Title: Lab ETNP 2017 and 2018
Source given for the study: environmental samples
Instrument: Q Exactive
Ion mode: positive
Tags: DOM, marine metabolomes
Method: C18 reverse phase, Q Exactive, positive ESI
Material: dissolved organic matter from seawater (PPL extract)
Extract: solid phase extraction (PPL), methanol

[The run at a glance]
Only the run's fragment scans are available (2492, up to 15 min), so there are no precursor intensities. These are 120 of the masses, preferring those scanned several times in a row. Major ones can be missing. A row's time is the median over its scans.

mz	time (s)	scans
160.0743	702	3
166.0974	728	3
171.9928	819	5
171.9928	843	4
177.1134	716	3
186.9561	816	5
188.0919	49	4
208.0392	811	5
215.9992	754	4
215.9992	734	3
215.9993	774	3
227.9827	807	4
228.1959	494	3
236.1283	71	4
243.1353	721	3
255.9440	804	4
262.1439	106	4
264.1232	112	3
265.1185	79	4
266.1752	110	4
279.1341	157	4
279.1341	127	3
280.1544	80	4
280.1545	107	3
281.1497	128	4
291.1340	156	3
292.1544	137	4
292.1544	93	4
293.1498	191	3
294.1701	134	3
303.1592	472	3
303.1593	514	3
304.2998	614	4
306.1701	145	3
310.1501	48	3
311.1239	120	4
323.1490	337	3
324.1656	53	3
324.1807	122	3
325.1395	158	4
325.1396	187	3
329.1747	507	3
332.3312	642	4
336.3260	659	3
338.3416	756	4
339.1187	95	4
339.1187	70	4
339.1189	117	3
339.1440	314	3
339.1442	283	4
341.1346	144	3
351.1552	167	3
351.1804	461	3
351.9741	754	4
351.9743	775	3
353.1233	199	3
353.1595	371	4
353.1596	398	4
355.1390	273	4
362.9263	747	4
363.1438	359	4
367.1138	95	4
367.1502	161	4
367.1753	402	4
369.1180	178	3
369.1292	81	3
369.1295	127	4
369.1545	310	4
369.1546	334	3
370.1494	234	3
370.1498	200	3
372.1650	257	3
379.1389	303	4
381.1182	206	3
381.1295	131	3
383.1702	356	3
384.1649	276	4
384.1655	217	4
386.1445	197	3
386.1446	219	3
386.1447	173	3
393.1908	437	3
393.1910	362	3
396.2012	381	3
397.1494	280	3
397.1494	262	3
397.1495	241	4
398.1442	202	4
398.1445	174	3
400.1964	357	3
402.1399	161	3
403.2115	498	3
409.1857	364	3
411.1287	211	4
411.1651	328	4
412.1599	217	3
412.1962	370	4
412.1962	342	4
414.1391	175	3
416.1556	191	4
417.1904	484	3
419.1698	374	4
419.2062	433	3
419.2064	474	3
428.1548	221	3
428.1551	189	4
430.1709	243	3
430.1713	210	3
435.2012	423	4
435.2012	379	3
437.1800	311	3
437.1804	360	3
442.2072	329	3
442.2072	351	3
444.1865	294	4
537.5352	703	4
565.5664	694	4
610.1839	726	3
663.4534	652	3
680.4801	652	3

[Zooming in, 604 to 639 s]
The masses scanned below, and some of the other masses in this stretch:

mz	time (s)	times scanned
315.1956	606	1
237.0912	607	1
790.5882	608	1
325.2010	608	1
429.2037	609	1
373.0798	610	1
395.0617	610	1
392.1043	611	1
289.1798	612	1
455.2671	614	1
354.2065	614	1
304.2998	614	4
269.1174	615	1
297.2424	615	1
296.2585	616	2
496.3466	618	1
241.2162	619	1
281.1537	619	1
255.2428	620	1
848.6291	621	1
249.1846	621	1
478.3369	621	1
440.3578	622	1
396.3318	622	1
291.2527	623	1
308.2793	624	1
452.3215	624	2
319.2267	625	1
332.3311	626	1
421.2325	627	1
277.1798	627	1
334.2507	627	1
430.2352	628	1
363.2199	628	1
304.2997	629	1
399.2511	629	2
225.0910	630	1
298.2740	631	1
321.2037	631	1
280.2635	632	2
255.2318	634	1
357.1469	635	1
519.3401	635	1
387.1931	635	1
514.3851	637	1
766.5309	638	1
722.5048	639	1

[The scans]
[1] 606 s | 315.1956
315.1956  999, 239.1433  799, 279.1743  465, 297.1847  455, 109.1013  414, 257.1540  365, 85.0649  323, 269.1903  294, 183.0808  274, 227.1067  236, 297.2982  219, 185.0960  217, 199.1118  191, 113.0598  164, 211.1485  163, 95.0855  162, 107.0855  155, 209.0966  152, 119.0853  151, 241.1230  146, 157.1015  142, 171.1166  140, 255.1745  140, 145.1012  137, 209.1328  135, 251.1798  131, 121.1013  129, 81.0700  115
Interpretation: The ion is C20H27O3+. Estimated probability 1.00.
Annotated peaks: 315.1956 C20H27O3+ (precursor) | 297.1847 C20H25O2+ loss of H2O | 279.1743 C20H23O+ loss of 2 H2O | 269.1903 C19H25O+ loss of CH2O2 | 257.1540 C17H21O2+ loss of C3H6O | 255.1745 C18H23O+ loss of C2H4O2 | 251.1798 C19H23+ loss of CH2O2 + H2O | 241.1230 C16H17O2+ loss of C4H10O | 239.1433 C17H19O+ loss of C3H8O2 | 227.1067 C15H15O2+ loss of C5H12O | 211.1485 C16H19+ | 209.1328 C16H17+ | 199.1118 C14H15O+ | 185.0960 C13H13O+ | 183.0808 C13H11O+ | 171.1166 C13H15+ | 157.1015 C12H13+ | 145.1012 C11H13+ | 121.1013 C9H13+ | 119.0853 C9H11+ | 113.0598 C6H9O2+ | 109.1013 C8H13+ | 107.0855 C8H11+ | 95.0855 C7H11+ | 85.0649 C5H9O+ | 81.0700 C6H9+

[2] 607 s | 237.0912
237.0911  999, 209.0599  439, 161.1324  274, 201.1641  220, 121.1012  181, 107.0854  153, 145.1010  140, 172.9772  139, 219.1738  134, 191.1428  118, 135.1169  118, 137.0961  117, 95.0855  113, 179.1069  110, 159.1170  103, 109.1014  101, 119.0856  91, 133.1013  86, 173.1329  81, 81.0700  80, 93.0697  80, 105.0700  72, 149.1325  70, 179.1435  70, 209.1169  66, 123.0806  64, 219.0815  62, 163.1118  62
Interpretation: Likely formula C16H12O2 ([M+H]+, ion C16H13O2+).

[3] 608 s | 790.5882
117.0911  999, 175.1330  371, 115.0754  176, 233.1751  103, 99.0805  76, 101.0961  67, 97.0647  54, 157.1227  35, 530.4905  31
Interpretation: [M+NH4]+ of C39H80O14, probably CC(O)COC(C)COC(C)COC(C)COC(C)COC(C)COC(C)COC(C)COC(C)COC(C)COC(C)COC(C)COC(C)CO. Estimated probability 0.76. Likely class: Organooxygen compounds.
Annotated peaks: 233.1751 C12H25O4+ | 175.1330 C9H19O3+ | 117.0911 C6H13O2+ | 115.0754 C6H11O2+ | 101.0961 C6H13O+ | 99.0805 C6H11O+ | 97.0647 C6H9O+
Possible structures for C39H80O14 [M+NH4]+ (probability): CC(O)COC(C)COC(C)COC(C)COC(C)COC(C)COC(C)COC(C)COC(C)COC(C)COC(C)COC(C)COC(C)CO, p=0.76 | something else, p=0.24

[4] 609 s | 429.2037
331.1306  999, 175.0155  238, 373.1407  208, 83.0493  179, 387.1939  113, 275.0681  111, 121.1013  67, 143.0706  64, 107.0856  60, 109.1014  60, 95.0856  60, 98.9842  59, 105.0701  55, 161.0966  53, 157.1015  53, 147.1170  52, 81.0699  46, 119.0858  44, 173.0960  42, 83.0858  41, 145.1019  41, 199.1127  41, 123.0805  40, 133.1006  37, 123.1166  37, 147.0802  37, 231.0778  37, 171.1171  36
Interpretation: Ranked ion formulas (unconfirmed): C21H34O7P+, score 0.81; C26H30NaO4+, score 0.12. Top candidate: [M+H]+ of C21H33O7P. If C21H34O7P+: fragments: 387.1939 C19H32O6P+, 373.1407 C17H26O7P+, 331.1306 C15H24O6P+, 275.0681 C11H16O6P+, 199.1127 C14H15O+, 175.0155 C6H8O4P+, 173.0960 C12H13O+, 161.0966 C11H13O+, 157.1015 C12H13+, 147.1170 C11H15+, 145.1019 C11H13+, 143.0706 C7H11O3+, 123.0805 C8H11O+, 121.1013 C9H13+, 119.0858 C9H11+, 109.1014 C8H13+, 107.0856 C8H11+, 105.0701 C8H9+, 98.9842 H4O4P+, 95.0856 C7H11+, 83.0858 C6H11+, 83.0493 C5H7O+, 81.0699 C6H9+. Neutral losses: C2H2O to 387.1939, C4H8 to 373.1407.

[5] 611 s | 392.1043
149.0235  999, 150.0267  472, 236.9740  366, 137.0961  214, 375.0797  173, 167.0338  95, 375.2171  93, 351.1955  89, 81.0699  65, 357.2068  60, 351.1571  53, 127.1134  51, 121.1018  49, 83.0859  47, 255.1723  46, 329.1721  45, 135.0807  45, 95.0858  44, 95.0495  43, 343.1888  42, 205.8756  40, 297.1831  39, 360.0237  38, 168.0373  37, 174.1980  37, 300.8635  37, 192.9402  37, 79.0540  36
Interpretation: Fragments with one fitting formula: 137.0961 C9H13O+, 81.0699 C6H9+.

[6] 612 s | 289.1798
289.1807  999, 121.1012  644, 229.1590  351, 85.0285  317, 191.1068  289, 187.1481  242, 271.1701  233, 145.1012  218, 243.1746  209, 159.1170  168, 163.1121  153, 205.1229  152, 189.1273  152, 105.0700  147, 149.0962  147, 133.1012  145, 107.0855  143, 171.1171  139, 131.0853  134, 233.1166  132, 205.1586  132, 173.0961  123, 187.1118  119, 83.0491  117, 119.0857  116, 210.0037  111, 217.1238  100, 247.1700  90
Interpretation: The ion is C18H25O3+. Estimated probability 1.00.
Annotated peaks: 289.1807 C18H25O3+ (precursor) | 271.1701 C18H23O2+ loss of H2O | 247.1700 C16H23O2+ loss of C2H2O | 243.1746 C17H23O+ loss of CH2O2 | 233.1166 C14H17O3+ loss of C4H8 | 229.1590 C16H21O+ loss of C2H4O2 | 205.1586 C14H21O+ loss of C4H4O2 | 205.1229 C13H17O2+ loss of C5H8O | 191.1068 C12H15O2+ loss of C6H10O | 189.1273 C13H17O+ | 187.1481 C14H19+ | 187.1118 C13H15O+ | 173.0961 C12H13O+ | 171.1171 C13H15+ | 163.1121 C11H15O+ | 159.1170 C12H15+ | 149.0962 C10H13O+ | 145.1012 C11H13+ | 133.1012 C10H13+ | 131.0853 C10H11+ | 121.1012 C9H13+ | 119.0857 C9H11+ | 107.0855 C8H11+ | 105.0700 C8H9+ | 85.0285 C4H5O2+ | 83.0491 C5H7O+

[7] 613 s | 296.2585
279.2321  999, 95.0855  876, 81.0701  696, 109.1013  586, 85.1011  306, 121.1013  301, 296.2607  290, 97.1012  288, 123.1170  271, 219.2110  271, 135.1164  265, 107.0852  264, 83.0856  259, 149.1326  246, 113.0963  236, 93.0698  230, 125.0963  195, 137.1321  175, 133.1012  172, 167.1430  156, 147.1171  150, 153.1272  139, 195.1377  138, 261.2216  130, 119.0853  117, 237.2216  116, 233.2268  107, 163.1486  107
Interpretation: The ion is C18H34NO2+. Estimated probability 1.00.
Annotated peaks: 296.2607 C18H34NO2+ (precursor) | 279.2321 C18H31O2+ loss of NH3 | 261.2216 C18H29O+ loss of H2O + NH3 | 237.2216 C16H29O+ loss of C2H5NO | 233.2268 C17H29+ loss of CH5NO2 | 219.2110 C16H27+ loss of C2H7NO2 | 195.1377 C12H19O2+ | 167.1430 C11H19O+ | 163.1486 C12H19+ | 153.1272 C10H17O+ | 149.1326 C11H17+ | 147.1171 C11H15+ | 137.1321 C10H17+ | 135.1164 C10H15+ | 133.1012 C10H13+ | 125.0963 C8H13O+ | 123.1170 C9H15+ | 121.1013 C9H13+ | 119.0853 C9H11+ | 113.0963 C7H13O+ | 109.1013 C8H13+ | 107.0852 C8H11+ | 97.1012 C7H13+ | 95.0855 C7H11+ | 93.0698 C7H9+ | 85.1011 C6H13+ | 83.0856 C6H11+ | 81.0701 C6H9+

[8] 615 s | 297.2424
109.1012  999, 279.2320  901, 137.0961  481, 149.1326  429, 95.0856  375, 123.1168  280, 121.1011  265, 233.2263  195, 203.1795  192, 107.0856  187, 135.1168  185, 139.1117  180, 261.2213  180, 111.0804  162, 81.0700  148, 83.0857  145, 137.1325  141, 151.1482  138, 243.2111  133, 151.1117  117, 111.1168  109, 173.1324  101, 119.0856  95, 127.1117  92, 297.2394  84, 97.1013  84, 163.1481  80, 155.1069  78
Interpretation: Likely formula C18H32O3 ([M+H]+, ion C18H33O3+). Estimated probability 0.76.
Annotated peaks: 297.2394 C18H33O3+ (precursor) | 279.2320 C18H31O2+ loss of H2O | 261.2213 C18H29O+ loss of 2 H2O | 243.2111 C18H27+ loss of 3 H2O | 233.2263 C17H29+ loss of CH2O2 + H2O | 203.1795 C15H23+ | 163.1481 C12H19+ | 155.1069 C9H15O2+ | 151.1482 C11H19+ | 151.1117 C10H15O+ | 149.1326 C11H17+ | 139.1117 C9H15O+ | 137.1325 C10H17+ | 137.0961 C9H13O+ | 135.1168 C10H15+ | 127.1117 C8H15O+ | 123.1168 C9H15+ | 121.1011 C9H13+ | 119.0856 C9H11+ | 111.1168 C8H15+ | 111.0804 C7H11O+ | 109.1012 C8H13+ | 107.0856 C8H11+ | 97.1013 C7H13+ | 95.0856 C7H11+ | 83.0857 C6H11+ | 81.0700 C6H9+

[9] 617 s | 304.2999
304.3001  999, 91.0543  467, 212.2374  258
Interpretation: The ion is C21H38N+. Estimated probability 1.00. Likely class: Benzene and substituted derivatives.
Annotated peaks: 304.3001 C21H38N+ (precursor) | 212.2374 C14H30N+ loss of C7H8 | 91.0543 C7H7+

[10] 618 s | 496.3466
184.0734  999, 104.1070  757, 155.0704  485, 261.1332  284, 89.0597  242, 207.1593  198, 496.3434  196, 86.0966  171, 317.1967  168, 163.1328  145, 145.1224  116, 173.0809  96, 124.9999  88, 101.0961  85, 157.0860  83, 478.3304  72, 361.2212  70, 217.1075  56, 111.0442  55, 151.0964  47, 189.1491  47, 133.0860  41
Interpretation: Ranked ion formulas (unconfirmed): C28H50NO4S+, score 0.10. Fragments with one fitting formula: 173.0809 C8H13O4+, 163.1328 C8H19O3+, 157.0860 C8H13O3+, 155.0704 C8H11O3+, 145.1224 C8H17O2+, 111.0442 C6H7O2+, 104.1070 C5H14NO+, 101.0961 C6H13O+, 89.0597 C4H9O2+, 86.0966 C5H12N+. Often a marker: 104.1070 (choline), 89.0597 (polyethylene glycol unit); isomers are possible.

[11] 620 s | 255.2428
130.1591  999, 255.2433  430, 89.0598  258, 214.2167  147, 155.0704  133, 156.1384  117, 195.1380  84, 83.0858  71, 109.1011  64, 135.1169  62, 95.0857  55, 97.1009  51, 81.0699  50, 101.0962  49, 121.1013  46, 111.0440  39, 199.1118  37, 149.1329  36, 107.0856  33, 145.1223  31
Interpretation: Likely formula C15H30N2O ([M+H]+, ion C15H31N2O+). Estimated probability 0.77.
Annotated peaks: 255.2433 C15H31N2O+ (precursor) | 214.2167 C13H28NO+ loss of C2H3N | 156.1384 C9H18NO+ loss of C6H13N | 135.1169 C10H15+ | 130.1591 C8H20N+ | 121.1013 C9H13+ | 109.1011 C8H13+ | 101.0962 C6H13O+ | 97.1009 C7H13+ | 95.0857 C7H11+ | 83.0858 C6H11+ | 81.0699 C6H9+

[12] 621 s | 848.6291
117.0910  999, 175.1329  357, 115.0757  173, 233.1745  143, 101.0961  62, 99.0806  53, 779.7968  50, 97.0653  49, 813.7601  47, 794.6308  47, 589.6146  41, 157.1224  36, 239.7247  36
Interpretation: [M+NH4]+ of C42H86O15, probably CC(O)COC(C)COC(C)COC(C)COC(C)COC(C)COC(C)COC(C)COC(C)COC(C)COC(C)COC(C)COC(C)COC(C)CO. Estimated probability 0.78. Likely class: Organooxygen compounds.
Annotated peaks: 233.1745 C12H25O4+ | 175.1329 C9H19O3+ | 117.0910 C6H13O2+ | 115.0757 C6H11O2+ | 101.0961 C6H13O+ | 99.0806 C6H11O+ | 97.0653 C6H9O+
Possible structures for C42H86O15 [M+NH4]+ (probability): CC(O)COC(C)COC(C)COC(C)COC(C)COC(C)COC(C)COC(C)COC(C)COC(C)COC(C)COC(C)COC(C)COC(C)CO, p=0.78 | something else, p=0.22

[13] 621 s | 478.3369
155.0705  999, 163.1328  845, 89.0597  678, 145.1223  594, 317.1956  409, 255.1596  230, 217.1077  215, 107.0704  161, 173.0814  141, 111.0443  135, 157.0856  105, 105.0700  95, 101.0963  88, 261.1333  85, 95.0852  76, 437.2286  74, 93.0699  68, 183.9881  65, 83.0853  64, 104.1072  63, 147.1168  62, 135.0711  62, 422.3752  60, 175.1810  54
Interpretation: Likely formula C24H44O8 ([M+NH4]+, ion C24H48NO8+). Estimated probability 0.86.
Annotated peaks: 317.1956 C16H29O6+ | 261.1333 C12H21O6+ | 255.1596 C14H23O4+ | 217.1077 C10H17O5+ | 173.0814 C8H13O4+ | 163.1328 C8H19O3+ | 157.0856 C8H13O3+ | 155.0705 C8H11O3+ | 147.1168 C11H15+ | 145.1223 C8H17O2+ | 111.0443 C6H7O2+ | 107.0704 C4H11O3+ | 105.0700 C8H9+ | 101.0963 C6H13O+ | 95.0852 C7H11+ | 93.0699 C7H9+ | 89.0597 C4H9O2+ | 83.0853 C6H11+

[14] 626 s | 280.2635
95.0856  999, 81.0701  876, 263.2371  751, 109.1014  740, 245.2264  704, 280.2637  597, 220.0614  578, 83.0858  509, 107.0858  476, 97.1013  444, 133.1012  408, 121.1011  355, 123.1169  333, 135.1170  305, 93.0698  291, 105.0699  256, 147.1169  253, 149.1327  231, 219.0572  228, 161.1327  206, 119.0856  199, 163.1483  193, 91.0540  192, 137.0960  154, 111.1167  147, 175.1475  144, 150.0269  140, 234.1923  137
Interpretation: The ion is C18H34NO+. Estimated probability 0.99.
Annotated peaks: 280.2637 C18H34NO+ (precursor) | 263.2371 C18H31O+ loss of NH3 | 245.2264 C18H29+ loss of H2O + NH3 | 163.1483 C12H19+ | 149.1327 C11H17+ | 147.1169 C11H15+ | 137.0960 C9H13O+ | 135.1170 C10H15+ | 133.1012 C10H13+ | 123.1169 C9H15+ | 121.1011 C9H13+ | 119.0856 C9H11+ | 111.1167 C8H15+ | 109.1014 C8H13+ | 107.0858 C8H11+ | 105.0699 C8H9+ | 97.1013 C7H13+ | 95.0856 C7H11+ | 93.0698 C7H9+ | 91.0540 C7H7+ | 83.0858 C6H11+ | 81.0701 C6H9+

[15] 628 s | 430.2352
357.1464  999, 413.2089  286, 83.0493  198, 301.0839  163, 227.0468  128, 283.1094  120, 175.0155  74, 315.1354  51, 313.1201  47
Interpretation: Tentative composition C21H37NO6P+. Estimated probability 0.55.
Annotated peaks: 413.2089 C21H34O6P+ loss of NH3 | 357.1464 C17H26O6P+ loss of C4H11N | 315.1354 C15H24O5P+ | 313.1201 C15H22O5P+ | 301.0839 C13H18O6P+ | 283.1094 C14H20O4P+ | 227.0468 C10H12O4P+ | 175.0155 C6H8O4P+ | 83.0493 C5H7O+

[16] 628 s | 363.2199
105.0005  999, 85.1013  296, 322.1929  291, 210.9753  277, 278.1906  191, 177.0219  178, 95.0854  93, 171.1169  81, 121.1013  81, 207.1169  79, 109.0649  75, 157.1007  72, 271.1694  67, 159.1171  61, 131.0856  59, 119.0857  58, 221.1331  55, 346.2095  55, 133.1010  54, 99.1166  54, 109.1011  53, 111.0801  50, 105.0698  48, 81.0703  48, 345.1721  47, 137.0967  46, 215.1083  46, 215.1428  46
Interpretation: Likely formula C18H34O5S ([M+H]+, ion C18H35O5S+). Estimated probability 0.91. Likely class: Carboxylic acids and derivatives. This scan alone may not settle the call.
Annotated peaks: 215.1428 C15H19O+ | 177.0219 C6H9O4S+ | 171.1169 C13H15+ | 159.1171 C12H15+ | 157.1007 C12H13+ | 137.0967 C9H13O+ | 133.1010 C10H13+ | 131.0856 C10H11+ | 121.1013 C9H13+ | 119.0857 C9H11+ | 111.0801 C7H11O+ | 109.1011 C8H13+ | 109.0649 C7H9O+ | 105.0698 C8H9+ | 105.0005 C3H5O2S+ | 99.1166 C7H15+ | 95.0854 C7H11+ | 85.1013 C6H13+ | 81.0703 C6H9+
Possible structures for C18H34O5S [M+H]+ (probability): CCCCCCCCCCCCOC(=O)CCS(=O)CCC(=O)O (in silico), p=0.11 | something else, p=0.89

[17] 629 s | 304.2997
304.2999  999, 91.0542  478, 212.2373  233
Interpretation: Likely formula C21H38N ([M]+, ion C21H38N+). Estimated probability 0.84. Likely class: Benzene and substituted derivatives.
Annotated peaks: 304.2999 C21H38N+ (precursor) | 212.2373 C14H30N+ loss of C7H8 | 91.0542 C7H7+

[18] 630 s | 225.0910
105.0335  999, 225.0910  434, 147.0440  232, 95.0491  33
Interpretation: [M+H]+ of C15H12O2, probably Dibenzoylmethane, O=C(CC(=O)c1ccccc1)c1ccccc1. Estimated probability 0.77.
Annotated peaks: 225.0910 C15H13O2+ (precursor) | 147.0440 C9H7O2+ from *C(=O)CC(=O)c1ccccc1 | 105.0335 C7H5O+ benzoyl
Possible structures for C15H12O2 [M+H]+ (probability): Dibenzoylmethane, O=C(CC(=O)c1ccccc1)c1ccccc1, p=0.77 | something else, p=0.23

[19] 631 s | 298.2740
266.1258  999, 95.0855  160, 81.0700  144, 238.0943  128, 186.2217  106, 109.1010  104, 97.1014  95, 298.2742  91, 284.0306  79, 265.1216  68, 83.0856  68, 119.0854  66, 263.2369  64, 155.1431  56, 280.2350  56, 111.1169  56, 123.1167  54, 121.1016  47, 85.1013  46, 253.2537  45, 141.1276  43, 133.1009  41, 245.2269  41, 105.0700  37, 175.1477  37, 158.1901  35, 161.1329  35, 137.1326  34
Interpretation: The ion is C18H36NO2+.

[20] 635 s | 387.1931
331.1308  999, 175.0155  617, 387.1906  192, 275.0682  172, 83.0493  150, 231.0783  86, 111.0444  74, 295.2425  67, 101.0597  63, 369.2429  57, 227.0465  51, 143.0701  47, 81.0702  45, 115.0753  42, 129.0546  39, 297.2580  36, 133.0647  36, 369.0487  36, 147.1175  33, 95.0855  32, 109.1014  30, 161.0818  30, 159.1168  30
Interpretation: Ranked ion formulas (unconfirmed): C19H32O6P+, score 0.35. Neutral losses: C4H8 to 331.1308. Fragments with one fitting formula: 111.0444 C6H7O2+, 101.0597 C5H9O2+, 83.0493 C5H7O+.

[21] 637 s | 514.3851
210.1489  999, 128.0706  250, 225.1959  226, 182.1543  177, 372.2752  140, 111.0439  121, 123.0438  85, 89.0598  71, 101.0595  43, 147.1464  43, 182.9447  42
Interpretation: Ranked ion formulas (unconfirmed): C27H52N3O6+, score 0.72. Top candidate: [M+H]+ of C27H51N3O6. If C27H52N3O6+: fragments: 372.2752 C20H38NO5+, 225.1959 C13H25N2O+, 210.1489 C12H20NO2+, 182.1543 C11H20NO+, 128.0706 C6H10NO2+, 123.0438 C7H7O2+, 111.0439 C6H7O2+, 101.0595 C5H9O2+.

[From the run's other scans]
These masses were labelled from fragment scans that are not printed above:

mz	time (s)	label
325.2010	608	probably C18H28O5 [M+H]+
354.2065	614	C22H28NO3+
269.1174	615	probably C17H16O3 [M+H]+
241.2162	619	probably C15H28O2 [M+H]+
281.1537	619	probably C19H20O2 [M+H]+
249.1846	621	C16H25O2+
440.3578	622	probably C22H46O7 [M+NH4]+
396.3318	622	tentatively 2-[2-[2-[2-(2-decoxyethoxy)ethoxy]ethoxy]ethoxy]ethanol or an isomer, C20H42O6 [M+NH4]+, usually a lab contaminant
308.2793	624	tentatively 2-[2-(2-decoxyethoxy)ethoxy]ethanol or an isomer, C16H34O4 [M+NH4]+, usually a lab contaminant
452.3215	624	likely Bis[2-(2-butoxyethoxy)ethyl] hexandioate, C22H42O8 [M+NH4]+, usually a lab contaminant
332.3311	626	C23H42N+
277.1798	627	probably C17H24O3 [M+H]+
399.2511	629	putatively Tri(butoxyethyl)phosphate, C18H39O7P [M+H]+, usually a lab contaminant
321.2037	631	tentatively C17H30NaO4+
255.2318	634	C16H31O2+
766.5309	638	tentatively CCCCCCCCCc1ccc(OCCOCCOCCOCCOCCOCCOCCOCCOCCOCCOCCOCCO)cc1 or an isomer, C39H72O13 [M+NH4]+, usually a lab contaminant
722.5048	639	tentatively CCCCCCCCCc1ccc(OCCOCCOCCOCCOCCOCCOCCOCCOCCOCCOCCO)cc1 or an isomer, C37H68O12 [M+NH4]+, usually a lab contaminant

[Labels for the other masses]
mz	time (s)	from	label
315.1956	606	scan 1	C20H27O3+
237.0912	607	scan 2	probably C16H12O2 [M+H]+
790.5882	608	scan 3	likely CC(O)COC(C)COC(C)COC(C)COC(C)COC(C)COC(C)COC(C)COC(C)COC(C)COC(C)COC(C)COC(C)CO, C39H80O14 [M+NH4]+, usually a lab contaminant
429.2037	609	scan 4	unknown
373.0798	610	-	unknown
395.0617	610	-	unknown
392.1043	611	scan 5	unknown
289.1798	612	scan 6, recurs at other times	C18H25O3+ (perhaps background, or a peak's tail)
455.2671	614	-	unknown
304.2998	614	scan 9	C21H38N+
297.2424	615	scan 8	probably C18H32O3 [M+H]+
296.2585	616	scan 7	C18H34NO2+
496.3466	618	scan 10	unknown
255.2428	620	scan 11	probably C15H30N2O [M+H]+
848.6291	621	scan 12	likely CC(O)COC(C)COC(C)COC(C)COC(C)COC(C)COC(C)COC(C)COC(C)COC(C)COC(C)COC(C)COC(C)COC(C)CO, C42H86O15 [M+NH4]+, usually a lab contaminant
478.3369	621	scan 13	probably C24H44O8 [M+NH4]+
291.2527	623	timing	probably [M+H]+ of the molecule that gives 308.2793 (tentatively 2-[2-(2-decoxyethoxy)ethoxy]ethanol or an isomer), usually a lab contaminant
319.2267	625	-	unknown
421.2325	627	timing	probably [M+Na]+ of the molecule that gives 399.2511 (putatively Tri(butoxyethyl)phosphate), usually a lab contaminant
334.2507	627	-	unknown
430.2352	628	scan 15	tentatively C21H37NO6P+
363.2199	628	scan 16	probably C18H34O5S [M+H]+
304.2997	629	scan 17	probably C21H38N [M]+
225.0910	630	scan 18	likely Dibenzoylmethane, C15H12O2 [M+H]+
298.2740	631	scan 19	probably C18H36NO2+
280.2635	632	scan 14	C18H34NO+
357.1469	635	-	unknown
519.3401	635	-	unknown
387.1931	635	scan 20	unknown
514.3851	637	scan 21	unknown

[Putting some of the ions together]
- At 624 s, 2 masses probably come from one molecule, tentatively 2-[2-(2-decoxyethoxy)ethoxy]ethanol or an isomer (C16H34O4), usually a lab contaminant: 308.2793 [M+NH4]+ and 291.2527 [M+H]+.
- At 629 s, 2 masses probably come from one molecule, putatively Tri(butoxyethyl)phosphate (C18H39O7P), usually a lab contaminant: 399.2511 [M+H]+ and 421.2325 [M+Na]+.